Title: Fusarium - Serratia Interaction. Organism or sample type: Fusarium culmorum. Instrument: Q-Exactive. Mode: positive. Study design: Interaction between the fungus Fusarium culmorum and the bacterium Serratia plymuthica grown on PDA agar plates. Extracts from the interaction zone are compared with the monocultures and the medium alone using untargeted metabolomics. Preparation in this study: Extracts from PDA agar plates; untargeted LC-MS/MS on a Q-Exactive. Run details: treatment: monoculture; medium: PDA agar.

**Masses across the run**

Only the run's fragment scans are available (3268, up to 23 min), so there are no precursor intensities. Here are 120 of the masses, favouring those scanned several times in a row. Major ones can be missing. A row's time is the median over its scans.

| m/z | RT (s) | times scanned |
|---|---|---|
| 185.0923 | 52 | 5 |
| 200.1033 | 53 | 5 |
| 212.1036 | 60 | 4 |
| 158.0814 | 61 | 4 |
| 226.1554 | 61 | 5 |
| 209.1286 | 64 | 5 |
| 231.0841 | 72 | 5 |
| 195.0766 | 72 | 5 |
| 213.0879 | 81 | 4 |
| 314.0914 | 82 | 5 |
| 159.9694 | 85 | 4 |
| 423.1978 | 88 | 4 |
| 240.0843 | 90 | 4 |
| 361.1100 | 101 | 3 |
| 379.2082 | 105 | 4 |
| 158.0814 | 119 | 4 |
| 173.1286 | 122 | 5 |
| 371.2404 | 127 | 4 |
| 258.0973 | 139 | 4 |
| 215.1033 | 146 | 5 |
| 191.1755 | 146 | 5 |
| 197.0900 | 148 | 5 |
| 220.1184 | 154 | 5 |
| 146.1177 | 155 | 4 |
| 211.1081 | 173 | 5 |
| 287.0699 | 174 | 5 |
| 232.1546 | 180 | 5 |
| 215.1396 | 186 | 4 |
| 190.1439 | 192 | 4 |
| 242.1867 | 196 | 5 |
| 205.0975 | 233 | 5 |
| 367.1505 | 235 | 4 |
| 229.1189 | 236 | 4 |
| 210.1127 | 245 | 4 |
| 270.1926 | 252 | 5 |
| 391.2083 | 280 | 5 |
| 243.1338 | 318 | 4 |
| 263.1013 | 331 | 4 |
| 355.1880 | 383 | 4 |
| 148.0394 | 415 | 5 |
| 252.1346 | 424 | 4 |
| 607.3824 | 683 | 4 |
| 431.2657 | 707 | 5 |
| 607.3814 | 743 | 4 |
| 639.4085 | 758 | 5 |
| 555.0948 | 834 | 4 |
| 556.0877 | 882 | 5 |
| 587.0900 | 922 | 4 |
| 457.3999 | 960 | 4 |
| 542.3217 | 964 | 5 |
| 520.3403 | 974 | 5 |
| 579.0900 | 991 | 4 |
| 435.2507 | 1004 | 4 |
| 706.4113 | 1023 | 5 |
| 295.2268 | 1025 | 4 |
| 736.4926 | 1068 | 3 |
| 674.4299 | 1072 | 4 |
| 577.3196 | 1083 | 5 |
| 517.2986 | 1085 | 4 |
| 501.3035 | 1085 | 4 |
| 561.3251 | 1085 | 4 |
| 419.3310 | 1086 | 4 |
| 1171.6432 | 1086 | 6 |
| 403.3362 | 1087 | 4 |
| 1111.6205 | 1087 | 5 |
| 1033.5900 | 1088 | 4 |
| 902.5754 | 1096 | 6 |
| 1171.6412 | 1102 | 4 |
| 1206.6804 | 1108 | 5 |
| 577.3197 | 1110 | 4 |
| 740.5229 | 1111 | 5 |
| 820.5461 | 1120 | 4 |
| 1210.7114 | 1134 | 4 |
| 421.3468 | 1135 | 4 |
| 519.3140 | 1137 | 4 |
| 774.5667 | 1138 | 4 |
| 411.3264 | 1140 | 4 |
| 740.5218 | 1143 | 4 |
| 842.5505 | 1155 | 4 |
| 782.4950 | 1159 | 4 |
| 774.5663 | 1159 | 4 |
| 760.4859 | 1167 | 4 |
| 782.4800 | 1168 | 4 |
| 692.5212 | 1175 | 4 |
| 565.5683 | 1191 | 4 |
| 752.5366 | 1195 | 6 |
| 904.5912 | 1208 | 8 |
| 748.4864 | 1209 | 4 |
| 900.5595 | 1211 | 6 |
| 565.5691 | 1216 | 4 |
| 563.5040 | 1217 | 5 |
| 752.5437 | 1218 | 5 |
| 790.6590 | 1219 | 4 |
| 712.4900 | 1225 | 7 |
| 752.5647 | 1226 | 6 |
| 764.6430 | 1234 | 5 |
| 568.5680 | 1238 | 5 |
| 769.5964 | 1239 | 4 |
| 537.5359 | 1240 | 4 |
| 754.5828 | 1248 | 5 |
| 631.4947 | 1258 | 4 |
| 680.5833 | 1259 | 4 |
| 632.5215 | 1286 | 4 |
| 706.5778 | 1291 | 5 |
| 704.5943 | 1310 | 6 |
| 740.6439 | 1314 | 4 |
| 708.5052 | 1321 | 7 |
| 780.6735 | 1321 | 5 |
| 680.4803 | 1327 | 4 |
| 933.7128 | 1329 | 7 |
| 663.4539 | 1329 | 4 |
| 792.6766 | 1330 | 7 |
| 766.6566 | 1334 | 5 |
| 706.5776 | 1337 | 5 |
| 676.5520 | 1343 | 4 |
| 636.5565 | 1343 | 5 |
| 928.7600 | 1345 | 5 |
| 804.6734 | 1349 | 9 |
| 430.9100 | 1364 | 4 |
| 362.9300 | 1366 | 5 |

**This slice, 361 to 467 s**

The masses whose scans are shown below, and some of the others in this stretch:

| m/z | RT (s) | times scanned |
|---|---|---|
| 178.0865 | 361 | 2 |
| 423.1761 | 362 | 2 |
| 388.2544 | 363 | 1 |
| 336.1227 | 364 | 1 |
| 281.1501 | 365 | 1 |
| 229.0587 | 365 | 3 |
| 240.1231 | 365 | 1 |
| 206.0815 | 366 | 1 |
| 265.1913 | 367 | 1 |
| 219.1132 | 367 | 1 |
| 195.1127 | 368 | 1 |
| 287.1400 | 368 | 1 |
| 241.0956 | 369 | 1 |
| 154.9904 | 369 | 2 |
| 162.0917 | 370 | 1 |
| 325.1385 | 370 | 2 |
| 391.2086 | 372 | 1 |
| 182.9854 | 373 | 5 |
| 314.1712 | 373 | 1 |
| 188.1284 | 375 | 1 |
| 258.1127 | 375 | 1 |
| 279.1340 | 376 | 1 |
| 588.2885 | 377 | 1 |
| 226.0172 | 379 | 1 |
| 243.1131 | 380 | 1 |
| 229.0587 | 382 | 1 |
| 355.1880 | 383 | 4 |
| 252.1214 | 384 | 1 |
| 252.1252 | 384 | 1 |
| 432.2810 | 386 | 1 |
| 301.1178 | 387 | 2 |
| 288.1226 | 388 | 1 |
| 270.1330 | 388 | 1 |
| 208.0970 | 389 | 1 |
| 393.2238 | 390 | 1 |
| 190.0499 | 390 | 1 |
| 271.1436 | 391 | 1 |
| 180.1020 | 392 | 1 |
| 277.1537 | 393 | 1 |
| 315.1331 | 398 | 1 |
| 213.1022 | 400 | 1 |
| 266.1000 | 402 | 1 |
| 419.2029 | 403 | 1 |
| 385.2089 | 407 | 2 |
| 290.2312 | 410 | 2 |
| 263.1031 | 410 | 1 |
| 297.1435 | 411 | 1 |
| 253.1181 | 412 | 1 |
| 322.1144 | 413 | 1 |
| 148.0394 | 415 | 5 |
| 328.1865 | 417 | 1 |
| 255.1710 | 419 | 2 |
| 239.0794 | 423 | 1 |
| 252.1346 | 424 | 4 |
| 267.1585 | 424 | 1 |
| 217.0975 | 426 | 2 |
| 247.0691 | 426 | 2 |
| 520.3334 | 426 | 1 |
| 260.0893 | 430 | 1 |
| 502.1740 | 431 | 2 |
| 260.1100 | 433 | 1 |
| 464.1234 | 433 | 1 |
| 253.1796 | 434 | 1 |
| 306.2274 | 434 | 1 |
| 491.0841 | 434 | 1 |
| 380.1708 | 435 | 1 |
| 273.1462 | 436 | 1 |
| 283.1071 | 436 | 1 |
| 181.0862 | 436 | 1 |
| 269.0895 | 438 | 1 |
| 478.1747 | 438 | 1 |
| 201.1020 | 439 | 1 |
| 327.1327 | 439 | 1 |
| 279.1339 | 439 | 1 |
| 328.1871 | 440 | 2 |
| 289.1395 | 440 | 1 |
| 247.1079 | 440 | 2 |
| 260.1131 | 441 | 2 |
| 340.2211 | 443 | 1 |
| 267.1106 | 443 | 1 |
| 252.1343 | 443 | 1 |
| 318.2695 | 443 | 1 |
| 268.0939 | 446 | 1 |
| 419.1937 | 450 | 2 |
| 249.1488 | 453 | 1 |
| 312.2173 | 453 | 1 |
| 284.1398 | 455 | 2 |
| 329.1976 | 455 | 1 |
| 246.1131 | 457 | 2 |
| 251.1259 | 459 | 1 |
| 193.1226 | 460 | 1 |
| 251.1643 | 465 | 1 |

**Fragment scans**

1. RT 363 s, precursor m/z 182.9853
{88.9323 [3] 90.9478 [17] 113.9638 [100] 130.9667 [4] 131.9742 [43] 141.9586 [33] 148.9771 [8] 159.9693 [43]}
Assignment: Reads as inorganic or metal-containing ion.

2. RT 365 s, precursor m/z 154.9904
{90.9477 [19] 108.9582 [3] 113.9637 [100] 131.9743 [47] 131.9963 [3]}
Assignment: Reads as inorganic or metal-containing ion.

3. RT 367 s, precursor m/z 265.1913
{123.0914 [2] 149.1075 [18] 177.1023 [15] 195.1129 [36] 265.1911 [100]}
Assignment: Ion formula C15H25N2O2+; adduct and structure open.
Peaks: m/z 123.0914 C7H11N2+; m/z 149.1075 C9H13N2+; m/z 177.1023 C10H13N2O+ (loss of C5H12O); m/z 195.1129 C10H15N2O2+ (loss of C5H10); m/z 265.1911 precursor

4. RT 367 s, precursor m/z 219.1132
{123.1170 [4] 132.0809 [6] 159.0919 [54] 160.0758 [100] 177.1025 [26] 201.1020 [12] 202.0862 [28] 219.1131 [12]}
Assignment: C12H15N2O2+; most likely C12H14N2O2 as [M+H]+. No structure assigned. Likely class: Indoles and derivatives.
Candidates for C12H14N2O2 [M+H]+, with the chance of each: N-Acetylserotonin, CC(=O)NCCc1c[nH]c2ccc(O)cc12: 0.11; 3a-acetoxyl-1,2,3,3a,8,8a-hexahydropyrrolo-[2,3-b]indol, CC(=O)OC12CCNC1Nc1ccccc12: 0.03; not listed: 0.86
Peaks: m/z 132.0809 C9H10N+ (loss of C3H5NO2); m/z 159.0919 C10H11N2+ (loss of C2H4O2); m/z 160.0758 C10H10NO+ (loss of C2H5NO); m/z 177.1025 C10H13N2O+ (loss of C2H2O); m/z 201.1020 C12H13N2O+ (loss of H2O); m/z 202.0862 C12H12NO2+ (loss of NH3); m/z 219.1131 precursor

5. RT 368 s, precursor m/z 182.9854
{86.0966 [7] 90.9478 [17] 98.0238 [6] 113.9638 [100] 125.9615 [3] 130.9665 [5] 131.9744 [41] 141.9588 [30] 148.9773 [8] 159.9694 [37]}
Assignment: Reads as inorganic or metal-containing ion.

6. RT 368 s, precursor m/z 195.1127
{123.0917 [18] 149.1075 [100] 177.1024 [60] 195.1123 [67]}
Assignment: Ion formula C10H15N2O2+; adduct and structure open.
Peaks: m/z 123.0917 C7H11N2+ (loss of C3H4O2); m/z 149.1075 C9H13N2+ (loss of CH2O2); m/z 177.1024 C10H13N2O+ (loss of H2O); m/z 195.1123 precursor

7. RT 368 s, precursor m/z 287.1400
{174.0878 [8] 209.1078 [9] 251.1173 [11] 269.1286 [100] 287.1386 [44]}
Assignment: C16H19N2O3+; most likely C16H18N2O3 as [M+H]+. No structure assigned. Likely class: Harmala alkaloids.
Candidates for C16H18N2O3 [M+H]+, with the chance of each: OCC(O)C(O)CCc1nccc2c1[nH]c1ccccc12 (in silico): 0.11; not listed: 0.89
Peaks: m/z 209.1078 C14H13N2+ (loss of C2H6O3); m/z 251.1173 C16H15N2O+ (loss of 2 H2O); m/z 269.1286 C16H17N2O2+ (loss of H2O); m/z 287.1386 precursor

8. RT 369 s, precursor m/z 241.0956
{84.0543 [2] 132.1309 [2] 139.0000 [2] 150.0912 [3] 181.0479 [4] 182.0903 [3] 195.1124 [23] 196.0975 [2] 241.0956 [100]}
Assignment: Elutes with scan 4, and the two masses fit one molecule, C12H14N2O2, as [M+H]+ there and [M+Na]+ here. The ion is then C12H14N2NaO2+.

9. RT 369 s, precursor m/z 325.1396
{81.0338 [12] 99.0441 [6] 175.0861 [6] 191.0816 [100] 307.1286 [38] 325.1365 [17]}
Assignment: [M+H]+ of C15H20N2O6, probably Quinoxalinedione + 2Methyl +, Cc1cc2[nH]c(=O)c(=O)n(CC(O)C(O)C(O)CO)c2cc1C. Likely class: Diazanaphthalenes.
Candidates for C15H20N2O6 [M+H]+, with the chance of each: Quinoxalinedione + 2Methyl +, Cc1cc2[nH]c(=O)c(=O)n(CC(O)C(O)C(O)CO)c2cc1C: 0.84; not listed: 0.16
Peaks: m/z 81.0338 C5H5O+; m/z 99.0441 C5H7O2+; m/z 175.0861 C10H11N2O+; m/z 191.0816 C10H11N2O2+; m/z 307.1286 C15H19N2O5+ (loss of H2O); m/z 325.1365 precursor

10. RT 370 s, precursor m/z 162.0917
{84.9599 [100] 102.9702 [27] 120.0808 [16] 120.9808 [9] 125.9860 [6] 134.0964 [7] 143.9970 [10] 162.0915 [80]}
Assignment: Ion formula probably C10H12NO+. Some main peaks are unassigned, so the spectrum may be mixed.

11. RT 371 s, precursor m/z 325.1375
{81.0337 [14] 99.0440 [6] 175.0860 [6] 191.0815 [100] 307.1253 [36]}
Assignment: [M+H]+ of C15H20N2O6, probably Quinoxalinedione + 2Methyl +, Cc1cc2[nH]c(=O)c(=O)n(CC(O)C(O)C(O)CO)c2cc1C. Likely class: Diazanaphthalenes.
Candidates for C15H20N2O6 [M+H]+, with the chance of each: Quinoxalinedione + 2Methyl +, Cc1cc2[nH]c(=O)c(=O)n(CC(O)C(O)C(O)CO)c2cc1C: 0.84; not listed: 0.16
Peaks: m/z 81.0337 C5H5O+; m/z 99.0440 C5H7O2+; m/z 175.0860 C10H11N2O+; m/z 191.0815 C10H11N2O2+

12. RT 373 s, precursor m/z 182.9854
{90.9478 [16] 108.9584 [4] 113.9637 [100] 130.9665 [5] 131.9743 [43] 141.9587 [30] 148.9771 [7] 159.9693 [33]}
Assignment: Reads as inorganic or metal-containing ion.

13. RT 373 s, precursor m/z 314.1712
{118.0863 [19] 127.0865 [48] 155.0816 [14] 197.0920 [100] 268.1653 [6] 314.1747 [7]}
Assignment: Ion C14H24N3O5+; neutral C14H23N3O5, RDBE 5; structure open.
Peaks: m/z 118.0863 C5H12NO2+; m/z 127.0865 C6H11N2O+; m/z 155.0816 C7H11N2O2+; m/z 197.0920 C9H13N2O3+; m/z 268.1653 C13H22N3O3+ (loss of CH2O2); m/z 314.1747 precursor

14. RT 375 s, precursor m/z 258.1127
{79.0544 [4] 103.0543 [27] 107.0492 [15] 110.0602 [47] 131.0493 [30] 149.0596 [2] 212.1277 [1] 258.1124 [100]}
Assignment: Ion formula C15H16NO3+; adduct and structure open.
Peaks: m/z 79.0544 C6H7+; m/z 103.0543 C8H7+; m/z 107.0492 C7H7O+; m/z 110.0602 C6H8NO+; m/z 131.0493 C9H7O+; m/z 258.1124 precursor

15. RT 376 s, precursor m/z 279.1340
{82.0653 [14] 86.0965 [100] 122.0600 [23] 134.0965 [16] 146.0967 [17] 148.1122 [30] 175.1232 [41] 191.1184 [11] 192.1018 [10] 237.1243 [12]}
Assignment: Precursor loses C2H2O to 237.1243. Formula candidates: C14H19N2O4+ 0.65. If right, neutral C14H18N2O4, [M+H]+. If C14H19N2O4+: assigned ions: 237.1243 C12H17N2O3+, 192.1018 C11H14NO2+, 191.1184 C11H15N2O+, 175.1232 C11H15N2+, 148.1122 C10H14N+, 146.0967 C10H12N+, 134.0965 C9H12N+, 122.0600 C7H8NO+, 86.0965 C5H12N+, 82.0653 C5H8N+.

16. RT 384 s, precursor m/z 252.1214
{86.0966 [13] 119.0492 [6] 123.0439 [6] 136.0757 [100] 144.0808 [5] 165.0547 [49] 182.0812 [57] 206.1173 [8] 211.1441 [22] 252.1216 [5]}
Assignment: [M+H]+ of C13H17NO4; best candidate, uncertain: Tyr-C4:0, CCCC(=O)NC(Cc1ccc(O)cc1)C(=O)O. Likely class: Carboxylic acids and derivatives.
Candidates for C13H17NO4 [M+H]+, with the chance of each: Tyr-C4:0, CCCC(=O)NC(Cc1ccc(O)cc1)C(=O)O: 0.56; CC(C)C(=O)NC(Cc1ccc(O)cc1)C(=O)O: 0.06; not listed: 0.38
Peaks: m/z 86.0966 C5H12N+; m/z 119.0492 C8H7O+; m/z 123.0439 C7H7O2+; m/z 136.0757 C8H10NO+; m/z 144.0808 C10H10N+; m/z 165.0547 C9H9O3+ (loss of C4H9NO); m/z 182.0812 C9H12NO3+ (loss of C4H6O); m/z 206.1173 C12H16NO2+ (loss of CH2O2); m/z 252.1216 precursor

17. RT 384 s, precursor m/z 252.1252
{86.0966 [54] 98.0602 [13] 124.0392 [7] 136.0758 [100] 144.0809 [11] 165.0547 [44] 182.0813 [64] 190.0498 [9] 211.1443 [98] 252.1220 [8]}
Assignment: By mass alone: 144.0809 C10H10N+, 86.0966 C5H12N+. Possible markers: 86.0966 (leucine or isoleucine immonium).

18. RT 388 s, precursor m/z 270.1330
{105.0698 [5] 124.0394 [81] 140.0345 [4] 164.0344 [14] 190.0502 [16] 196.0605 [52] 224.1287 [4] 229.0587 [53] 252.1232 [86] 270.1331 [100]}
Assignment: C13H20NO5+; most likely C13H19NO5 as [M+H]+. No structure assigned. Likely class: Carboxylic acids and derivatives.
Candidates for C13H19NO5 [M+H]+, with the chance of each: COC(O)(CC(C)C)C1Oc2cc(C)[nH]c(=O)c2O1: 0.13; not listed: 0.87
Peaks: m/z 105.0698 C8H9+; m/z 124.0394 C6H6NO2+; m/z 140.0345 C6H6NO3+; m/z 190.0502 C10H8NO3+; m/z 196.0605 C9H10NO4+ (loss of C4H10O); m/z 224.1287 C12H18NO3+ (loss of CH2O2); m/z 252.1232 C13H18NO4+ (loss of H2O); m/z 270.1331 precursor

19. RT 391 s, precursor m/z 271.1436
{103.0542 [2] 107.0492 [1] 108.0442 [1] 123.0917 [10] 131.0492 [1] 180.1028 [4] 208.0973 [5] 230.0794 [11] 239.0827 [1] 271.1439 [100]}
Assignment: By mass alone: 123.0917 C7H11N2+, 107.0492 C7H7O+, 103.0542 C8H7+.

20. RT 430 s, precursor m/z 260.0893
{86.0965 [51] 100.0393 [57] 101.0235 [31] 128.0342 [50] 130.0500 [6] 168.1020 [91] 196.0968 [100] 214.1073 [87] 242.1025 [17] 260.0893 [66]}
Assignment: Ion formula probably C12H15NNaO4+. This ion alone may not settle the call.
Peaks: m/z 86.0965 C5H12N+; m/z 100.0393 C4H6NO2+; m/z 101.0235 C4H5O3+; m/z 128.0342 C5H6NO3+; m/z 130.0500 C5H8NO3+; m/z 168.1020 C9H14NO2+ (loss of C3HNaO2); m/z 196.0968 C10H14NO3+ (loss of C2HNaO); m/z 260.0893 precursor

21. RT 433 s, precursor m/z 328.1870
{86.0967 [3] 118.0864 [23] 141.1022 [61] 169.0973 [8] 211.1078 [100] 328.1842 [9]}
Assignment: C15H26N3O5+; most likely C15H25N3O5 as [M+H]+. No structure assigned. Likely class: Carboxylic acids and derivatives.
Candidates for C15H25N3O5 [M+H]+, with the chance of each: CC(C)CC1NC(=O)C(CC(=O)NC(C(=O)O)C(C)C)NC1=O (in silico): 0.13; CC(C)C(NC(=O)CCC1NC(=O)C(C(C)C)NC1=O)C(=O)O (in silico): 0.04; not listed: 0.83
Peaks: m/z 118.0864 C5H12NO2+; m/z 141.1022 C7H13N2O+; m/z 169.0973 C8H13N2O2+; m/z 211.1078 C10H15N2O3+; m/z 328.1842 precursor

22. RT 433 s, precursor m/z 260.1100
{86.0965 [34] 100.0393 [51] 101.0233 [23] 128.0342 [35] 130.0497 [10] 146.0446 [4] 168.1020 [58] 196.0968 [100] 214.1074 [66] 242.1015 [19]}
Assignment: By mass alone: 86.0965 C5H12N+. Possible markers: 86.0965 (leucine or isoleucine immonium).

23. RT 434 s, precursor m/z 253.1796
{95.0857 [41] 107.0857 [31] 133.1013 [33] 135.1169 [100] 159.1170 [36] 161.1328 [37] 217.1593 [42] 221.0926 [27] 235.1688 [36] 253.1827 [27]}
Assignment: Ion formula C15H25O3+; adduct and structure open.
Peaks: m/z 95.0857 C7H11+; m/z 107.0857 C8H11+; m/z 133.1013 C10H13+; m/z 135.1169 C10H15+; m/z 159.1170 C12H15+; m/z 161.1328 C12H17+ (loss of C3H8O3); m/z 217.1593 C15H21O+ (loss of 2 H2O); m/z 235.1688 C15H23O2+ (loss of H2O); m/z 253.1827 precursor

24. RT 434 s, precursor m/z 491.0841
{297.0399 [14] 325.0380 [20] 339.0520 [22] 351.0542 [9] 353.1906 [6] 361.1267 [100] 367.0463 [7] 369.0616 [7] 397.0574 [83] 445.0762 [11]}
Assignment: Formula candidates: C23H23O8S2+ 0.31.

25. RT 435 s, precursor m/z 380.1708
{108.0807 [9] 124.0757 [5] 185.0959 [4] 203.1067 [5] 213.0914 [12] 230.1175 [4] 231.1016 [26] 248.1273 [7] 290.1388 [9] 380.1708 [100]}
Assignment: Ion formula C19H26NO7+; adduct and structure open.
Peaks: m/z 108.0807 C7H10N+; m/z 124.0757 C7H10NO+; m/z 185.0959 C13H13O+; m/z 203.1067 C13H15O2+; m/z 213.0914 C14H13O2+; m/z 230.1175 C14H16NO2+; m/z 231.1016 C14H15O3+; m/z 248.1273 C14H18NO3+; m/z 290.1388 C16H20NO4+ (loss of C3H6O3); m/z 380.1708 precursor

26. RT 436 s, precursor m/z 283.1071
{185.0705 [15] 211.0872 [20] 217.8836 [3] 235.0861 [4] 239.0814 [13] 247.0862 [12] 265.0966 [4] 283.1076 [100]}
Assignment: C16H15N2O3+; most likely C16H14N2O3 as [M+H]+. No structure assigned.
Peaks: m/z 185.0705 C11H9N2O+ (loss of C5H6O2); m/z 211.0872 C13H11N2O+ (loss of C3H4O2); m/z 235.0861 C15H11N2O+ (loss of CH4O2); m/z 239.0814 C14H11N2O2+ (loss of C2H4O); m/z 247.0862 C16H11N2O+ (loss of 2 H2O); m/z 265.0966 C16H13N2O2+ (loss of H2O); m/z 283.1076 precursor

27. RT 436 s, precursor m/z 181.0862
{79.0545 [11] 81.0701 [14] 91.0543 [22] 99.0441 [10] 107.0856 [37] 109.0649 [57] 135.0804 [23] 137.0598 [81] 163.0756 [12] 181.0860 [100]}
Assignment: Ion formula C10H13O3+; adduct and structure open.
Peaks: m/z 79.0545 C6H7+; m/z 81.0701 C6H9+; m/z 91.0543 C7H7+ (loss of C3H6O3); m/z 99.0441 C5H7O2+ (loss of C5H6O); m/z 107.0856 C8H11+ (loss of C2H2O3); m/z 109.0649 C7H9O+ (loss of C3H4O2); m/z 135.0804 C9H11O+ (loss of CH2O2); m/z 137.0598 C8H9O2+ (loss of C2H4O); m/z 163.0756 C10H11O2+ (loss of H2O); m/z 181.0860 precursor

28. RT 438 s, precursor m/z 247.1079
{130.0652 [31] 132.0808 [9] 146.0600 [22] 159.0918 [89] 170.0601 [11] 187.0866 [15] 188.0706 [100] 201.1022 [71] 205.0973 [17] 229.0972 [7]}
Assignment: [M+H]+ of N-Acetyltryptophan (C13H14N2O3); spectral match. CC(=O)NC(Cc1c[nH]c2ccccc12)C(=O)O. Belongs to Organic acids and derivatives / Carboxylic acids and derivatives.
Peaks: m/z 130.0652 C9H8N+ indolylmethyl (quinolinium); m/z 132.0808 C9H10N+; m/z 146.0600 C9H8NO+; m/z 159.0918 C10H11N2+ tryptophan immonium; m/z 170.0601 C11H8NO+ (loss of C2H7NO2); m/z 187.0866 C11H11N2O+ (loss of C2H4O2); m/z 188.0706 C11H10NO2+ (loss of C2H5NO); m/z 201.1022 C12H13N2O+ (loss of CH2O2); m/z 205.0973 C11H13N2O2+ (loss of C2H2O); m/z 229.0972 C13H13N2O2+ (loss of H2O)

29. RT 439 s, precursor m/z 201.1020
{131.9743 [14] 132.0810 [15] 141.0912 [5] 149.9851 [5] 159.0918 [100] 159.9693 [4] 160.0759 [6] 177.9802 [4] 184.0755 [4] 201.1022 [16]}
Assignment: Ion formula probably C12H13N2O+. The call may need more than this one scan.
Peaks: m/z 132.0810 C9H10N+ (loss of C3H3NO); m/z 159.0918 C10H11N2+ (loss of C2H2O); m/z 160.0759 C10H10NO+ (loss of C2H3N); m/z 201.1022 precursor

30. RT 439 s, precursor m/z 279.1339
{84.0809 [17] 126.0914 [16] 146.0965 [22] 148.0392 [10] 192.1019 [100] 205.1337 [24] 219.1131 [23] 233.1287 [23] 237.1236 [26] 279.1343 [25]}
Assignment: Ion formula C14H19N2O4+; adduct and structure open.
Candidates, with the chance of each: CC(=O)NC(CCCCn1c(C=O)ccc1CO)C(=O)O as [M+H-H2O]+ (in silico): 0.08; CC(=O)NCCCCC1C(=O)OCc2ccc(C=O)n21 as [M+H]+ (in silico): 0.04; CC(=O)NC(C=O)CCCCn1c(C=O)ccc1C=O as [M+H]+ (in silico): 0.03; not listed: 0.85
Peaks: m/z 84.0809 C5H10N+; m/z 126.0914 C7H12NO+; m/z 146.0965 C10H12N+; m/z 148.0392 C8H6NO2+; m/z 192.1019 C11H14NO2+ (loss of C3H5NO2); m/z 205.1337 C12H17N2O+ (loss of C2H2O3); m/z 219.1131 C12H15N2O2+ (loss of C2H4O2); m/z 233.1287 C13H17N2O2+ (loss of CH2O2); m/z 237.1236 C12H17N2O3+ (loss of C2H2O); m/z 279.1343 precursor

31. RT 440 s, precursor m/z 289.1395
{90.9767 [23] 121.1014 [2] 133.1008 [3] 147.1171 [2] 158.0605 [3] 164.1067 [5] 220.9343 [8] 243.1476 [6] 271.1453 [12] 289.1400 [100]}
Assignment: By mass alone: 147.1171 C11H15+, 133.1008 C10H13+, 121.1014 C9H13+.

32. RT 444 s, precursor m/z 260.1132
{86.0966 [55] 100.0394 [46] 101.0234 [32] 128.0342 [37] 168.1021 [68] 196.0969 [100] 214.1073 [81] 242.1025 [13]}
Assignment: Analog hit: 2-(3-carboxypropanoylamino)-3-methylpentanoic acid | CCC(C)C(N=C(O)CCC(=O)O)C(=O)O | [M+H]+ | delta +27.9949 | +CO. (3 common, 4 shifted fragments) Likely C11H17NO6, observed as [M+H]+. The link is tentative.
Peaks: m/z 86.0966 C5H12N+; m/z 100.0394 C4H6NO2+; m/z 101.0234 C4H5O3+; m/z 128.0342 C5H6NO3+; m/z 168.1021 C9H14NO2+ (loss of C2H4O4); m/z 196.0969 C10H14NO3+ (loss of CH2O2 + H2O); m/z 214.1073 C10H16NO4+ (loss of CH2O2); m/z 242.1025 C11H16NO5+ (loss of H2O)

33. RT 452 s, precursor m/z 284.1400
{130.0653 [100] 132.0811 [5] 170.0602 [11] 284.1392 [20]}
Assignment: Level 2: cyclo(L-Trp-L-Pro) | C16H17N3O2 | [M+H]+ | O=C1NC(Cc2c[nH]c3ccccc23)C(=O)N2CCCC12. (Organic acids and derivatives / Carboxylic acids and derivatives).
Peaks: m/z 130.0653 C9H8N+ indolylmethyl (quinolinium); m/z 132.0811 C9H10N+; m/z 170.0602 C11H8NO+; m/z 284.1392 precursor

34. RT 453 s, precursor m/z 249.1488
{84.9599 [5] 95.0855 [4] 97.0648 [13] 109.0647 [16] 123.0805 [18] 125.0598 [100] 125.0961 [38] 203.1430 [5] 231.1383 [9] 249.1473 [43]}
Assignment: Ion formula C15H21O3+; adduct and structure open. Likely class: Organooxygen compounds.
Peaks: m/z 95.0855 C7H11+; m/z 97.0648 C6H9O+; m/z 109.0647 C7H9O+; m/z 123.0805 C8H11O+; m/z 125.0598 C7H9O2+; m/z 125.0961 C8H13O+; m/z 203.1430 C14H19O+ (loss of CH2O2); m/z 231.1383 C15H19O2+ (loss of H2O); m/z 249.1473 precursor

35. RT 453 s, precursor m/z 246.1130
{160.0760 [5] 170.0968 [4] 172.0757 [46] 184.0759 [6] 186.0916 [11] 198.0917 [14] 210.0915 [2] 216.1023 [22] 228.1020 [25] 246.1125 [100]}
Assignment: Ion formula C14H16NO3+; adduct and structure open.
Peaks: m/z 160.0760 C10H10NO+ (loss of C4H6O2); m/z 170.0968 C12H12N+ (loss of C2H4O3); m/z 172.0757 C11H10NO+ (loss of C3H6O2); m/z 184.0759 C12H10NO+ (loss of C2H6O2); m/z 186.0916 C12H12NO+ (loss of C2H4O2); m/z 198.0917 C13H12NO+ (loss of CH4O2); m/z 216.1023 C13H14NO2+ (loss of CH2O); m/z 228.1020 C14H14NO2+ (loss of H2O); m/z 246.1125 precursor

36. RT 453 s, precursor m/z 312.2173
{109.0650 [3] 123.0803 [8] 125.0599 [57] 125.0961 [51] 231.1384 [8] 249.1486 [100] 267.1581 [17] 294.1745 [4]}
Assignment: Ion formula C17H30NO4+; adduct and structure open.
Peaks: m/z 123.0803 C8H11O+; m/z 125.0599 C7H9O2+; m/z 125.0961 C8H13O+; m/z 231.1384 C15H19O2+; m/z 249.1486 C15H21O3+; m/z 267.1581 C15H23O4+ (loss of C2H7N)

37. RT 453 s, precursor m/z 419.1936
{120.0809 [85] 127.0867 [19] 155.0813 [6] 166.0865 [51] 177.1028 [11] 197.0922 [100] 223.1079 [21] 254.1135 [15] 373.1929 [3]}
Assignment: C20H27N4O6+; most likely C20H26N4O6 as [M+H]+. No structure assigned.
Peaks: m/z 120.0809 C8H10N+; m/z 127.0867 C6H11N2O+; m/z 155.0813 C7H11N2O2+; m/z 166.0865 C9H12NO2+; m/z 177.1028 C10H13N2O+; m/z 197.0922 C9H13N2O3+; m/z 223.1079 C11H15N2O3+; m/z 254.1135 C11H16N3O4+

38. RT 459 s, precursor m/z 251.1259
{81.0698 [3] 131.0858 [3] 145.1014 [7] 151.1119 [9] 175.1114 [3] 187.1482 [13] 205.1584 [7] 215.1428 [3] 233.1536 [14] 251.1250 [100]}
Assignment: By mass alone: 151.1119 C10H15O+, 81.0698 C6H9+.

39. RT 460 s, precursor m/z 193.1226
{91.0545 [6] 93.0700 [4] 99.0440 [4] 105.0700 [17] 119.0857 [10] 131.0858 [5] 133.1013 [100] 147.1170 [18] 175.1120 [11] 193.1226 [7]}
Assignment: Ion formula C12H17O2+; adduct and structure open.
Peaks: m/z 91.0545 C7H7+; m/z 105.0700 C8H9+ (loss of C4H8O2); m/z 119.0857 C9H11+ (loss of C3H6O2); m/z 131.0858 C10H11+ (loss of C2H6O2); m/z 133.1013 C10H13+ (loss of C2H4O2); m/z 147.1170 C11H15+ (loss of CH2O2); m/z 175.1120 C12H15O+ (loss of H2O); m/z 193.1226 precursor

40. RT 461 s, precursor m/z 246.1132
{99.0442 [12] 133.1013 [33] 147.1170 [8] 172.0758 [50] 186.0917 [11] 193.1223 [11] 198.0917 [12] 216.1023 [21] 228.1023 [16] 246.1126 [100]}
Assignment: Ion formula C14H16NO3+; adduct and structure open.
Peaks: m/z 99.0442 C5H7O2+; m/z 133.1013 C10H13+; m/z 147.1170 C11H15+ (loss of C3HNO3); m/z 172.0758 C11H10NO+ (loss of C3H6O2); m/z 186.0917 C12H12NO+ (loss of C2H4O2); m/z 198.0917 C13H12NO+ (loss of CH4O2); m/z 216.1023 C13H14NO2+ (loss of CH2O); m/z 228.1023 C14H14NO2+ (loss of H2O); m/z 246.1126 precursor

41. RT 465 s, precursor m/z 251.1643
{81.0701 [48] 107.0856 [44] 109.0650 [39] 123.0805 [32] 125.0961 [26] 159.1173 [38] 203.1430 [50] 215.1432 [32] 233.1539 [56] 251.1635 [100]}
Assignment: C15H23O3+; most likely C15H22O3 as [M+H]+. No structure assigned.
Peaks: m/z 81.0701 C6H9+; m/z 107.0856 C8H11+; m/z 109.0650 C7H9O+; m/z 123.0805 C8H11O+; m/z 125.0961 C8H13O+; m/z 159.1173 C12H15+ (loss of C3H8O3); m/z 203.1430 C14H19O+ (loss of CH4O2); m/z 215.1432 C15H19O+ (loss of 2 H2O); m/z 233.1539 C15H21O2+ (loss of H2O); m/z 251.1635 precursor

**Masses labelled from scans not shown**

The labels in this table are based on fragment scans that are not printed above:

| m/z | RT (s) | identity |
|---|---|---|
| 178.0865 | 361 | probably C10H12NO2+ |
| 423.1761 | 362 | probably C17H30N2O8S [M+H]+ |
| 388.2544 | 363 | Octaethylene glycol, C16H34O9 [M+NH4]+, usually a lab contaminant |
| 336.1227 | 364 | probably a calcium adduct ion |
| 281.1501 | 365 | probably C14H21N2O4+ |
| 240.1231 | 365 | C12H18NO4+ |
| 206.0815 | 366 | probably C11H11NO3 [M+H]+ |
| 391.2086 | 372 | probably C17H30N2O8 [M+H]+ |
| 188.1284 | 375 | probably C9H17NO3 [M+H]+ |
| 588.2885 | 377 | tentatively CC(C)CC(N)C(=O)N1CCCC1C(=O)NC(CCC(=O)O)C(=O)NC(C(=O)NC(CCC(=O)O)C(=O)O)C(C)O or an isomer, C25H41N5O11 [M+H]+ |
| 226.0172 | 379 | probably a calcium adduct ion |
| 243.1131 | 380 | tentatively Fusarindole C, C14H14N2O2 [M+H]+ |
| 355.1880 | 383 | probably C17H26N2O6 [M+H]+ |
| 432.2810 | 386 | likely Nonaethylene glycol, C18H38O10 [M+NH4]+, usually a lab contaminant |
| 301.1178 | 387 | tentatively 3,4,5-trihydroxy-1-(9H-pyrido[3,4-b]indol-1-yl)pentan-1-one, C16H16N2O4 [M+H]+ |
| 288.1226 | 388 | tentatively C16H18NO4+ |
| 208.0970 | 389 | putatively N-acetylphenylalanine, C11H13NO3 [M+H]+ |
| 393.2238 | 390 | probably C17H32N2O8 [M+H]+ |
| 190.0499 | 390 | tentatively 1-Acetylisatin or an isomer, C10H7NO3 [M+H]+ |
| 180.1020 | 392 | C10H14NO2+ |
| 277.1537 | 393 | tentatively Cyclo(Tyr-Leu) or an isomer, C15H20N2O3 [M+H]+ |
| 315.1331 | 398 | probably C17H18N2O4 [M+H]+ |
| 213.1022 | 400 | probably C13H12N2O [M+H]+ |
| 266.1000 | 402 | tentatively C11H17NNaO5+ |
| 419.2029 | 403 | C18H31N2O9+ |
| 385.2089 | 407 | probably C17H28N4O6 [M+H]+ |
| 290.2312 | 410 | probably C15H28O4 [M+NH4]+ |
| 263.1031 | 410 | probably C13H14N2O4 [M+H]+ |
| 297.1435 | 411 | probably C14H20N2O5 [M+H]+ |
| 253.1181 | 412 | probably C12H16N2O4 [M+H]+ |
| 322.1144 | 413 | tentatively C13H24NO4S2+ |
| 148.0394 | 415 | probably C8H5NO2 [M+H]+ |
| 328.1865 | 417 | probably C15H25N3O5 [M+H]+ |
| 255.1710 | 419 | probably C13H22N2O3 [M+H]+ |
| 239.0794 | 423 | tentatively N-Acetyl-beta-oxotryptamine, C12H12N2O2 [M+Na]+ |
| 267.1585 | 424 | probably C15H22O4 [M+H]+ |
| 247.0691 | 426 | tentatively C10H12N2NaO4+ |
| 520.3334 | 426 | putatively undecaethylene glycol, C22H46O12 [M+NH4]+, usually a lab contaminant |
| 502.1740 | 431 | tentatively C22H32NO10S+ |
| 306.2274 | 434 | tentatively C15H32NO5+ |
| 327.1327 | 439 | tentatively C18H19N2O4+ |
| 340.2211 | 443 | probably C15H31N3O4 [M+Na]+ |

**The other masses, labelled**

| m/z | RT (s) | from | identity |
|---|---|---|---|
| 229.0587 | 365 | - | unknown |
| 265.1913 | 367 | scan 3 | C15H25N2O2+ |
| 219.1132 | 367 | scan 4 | probably C12H14N2O2 [M+H]+ |
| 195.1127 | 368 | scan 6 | C10H15N2O2+ |
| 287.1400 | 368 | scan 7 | probably C16H18N2O3 [M+H]+ |
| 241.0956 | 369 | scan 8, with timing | probably [M+Na]+ of the molecule that gives 219.1132 (C12H14N2O2) |
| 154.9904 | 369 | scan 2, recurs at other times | probably an inorganic or metal-containing ion (perhaps background, or a peak's tail) |
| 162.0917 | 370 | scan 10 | tentatively C10H12NO+ (the spectrum may be mixed) |
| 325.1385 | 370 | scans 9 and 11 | likely Quinoxalinedione + 2Methyl +, C15H20N2O6 [M+H]+ |
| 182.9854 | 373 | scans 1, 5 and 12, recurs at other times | probably an inorganic or metal-containing ion (perhaps background, or a peak's tail) |
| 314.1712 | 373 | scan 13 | C14H24N3O5+ |
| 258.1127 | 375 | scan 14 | C15H16NO3+ |
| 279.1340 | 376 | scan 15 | unknown |
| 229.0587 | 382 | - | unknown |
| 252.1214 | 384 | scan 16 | tentatively Tyr-C4:0, C13H17NO4 [M+H]+ |
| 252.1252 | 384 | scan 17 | unknown |
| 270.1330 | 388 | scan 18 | probably C13H19NO5 [M+H]+ |
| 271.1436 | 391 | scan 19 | unknown |
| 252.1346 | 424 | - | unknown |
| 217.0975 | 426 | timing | probably [M+H]+ of the molecule that gives 239.0794 (tentatively N-Acetyl-beta-oxotryptamine) |
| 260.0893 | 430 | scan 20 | tentatively C12H15NNaO4+ |
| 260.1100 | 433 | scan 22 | unknown |
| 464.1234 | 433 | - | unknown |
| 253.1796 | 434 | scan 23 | C15H25O3+ |
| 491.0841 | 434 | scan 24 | unknown |
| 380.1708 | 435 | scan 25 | C19H26NO7+ |
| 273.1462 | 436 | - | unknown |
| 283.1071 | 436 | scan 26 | probably C16H14N2O3 [M+H]+ |
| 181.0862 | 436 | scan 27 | C10H13O3+ |
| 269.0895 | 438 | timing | probably [M+Na]+ of the molecule that gives 247.1079 (putatively N-Acetyltryptophan) |
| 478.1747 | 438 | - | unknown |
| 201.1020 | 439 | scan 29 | tentatively C12H13N2O+ |
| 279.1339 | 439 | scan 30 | C14H19N2O4+ |
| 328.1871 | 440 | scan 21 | probably C15H25N3O5 [M+H]+ |
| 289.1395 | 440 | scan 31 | unknown |
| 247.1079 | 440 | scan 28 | putatively N-Acetyltryptophan, C13H14N2O3 [M+H]+ |
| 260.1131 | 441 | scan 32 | probably C11H17NO6 [M+H]+ |
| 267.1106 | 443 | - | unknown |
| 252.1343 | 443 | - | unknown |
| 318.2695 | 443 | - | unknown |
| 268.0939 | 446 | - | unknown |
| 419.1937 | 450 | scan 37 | probably C20H26N4O6 [M+H]+ |
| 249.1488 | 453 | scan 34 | C15H21O3+ |
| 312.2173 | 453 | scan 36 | C17H30NO4+ |
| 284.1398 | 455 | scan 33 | putatively cyclo(L-Trp-L-Pro), C16H17N3O2 [M+H]+ |
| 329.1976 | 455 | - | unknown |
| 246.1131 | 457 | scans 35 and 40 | C14H16NO3+ |
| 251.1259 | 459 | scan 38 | unknown |
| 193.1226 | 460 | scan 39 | C12H17O2+ |
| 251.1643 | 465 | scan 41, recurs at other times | probably C15H22O3 [M+H]+ (perhaps background, or a peak's tail) |

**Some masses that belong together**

- At 367 s, 2 masses probably come from one molecule, C12H14N2O2: 219.1132 [M+H]+ and 241.0956 [M+Na]+.
- At 423 s, 2 masses probably come from one molecule, tentatively N-Acetyl-beta-oxotryptamine (C12H12N2O2): 239.0794 [M+Na]+ and 217.0975 [M+H]+.
- At 440 s, 2 masses probably come from one molecule, putatively N-Acetyltryptophan (C13H14N2O3): 247.1079 [M+H]+ and 269.0895 [M+Na]+.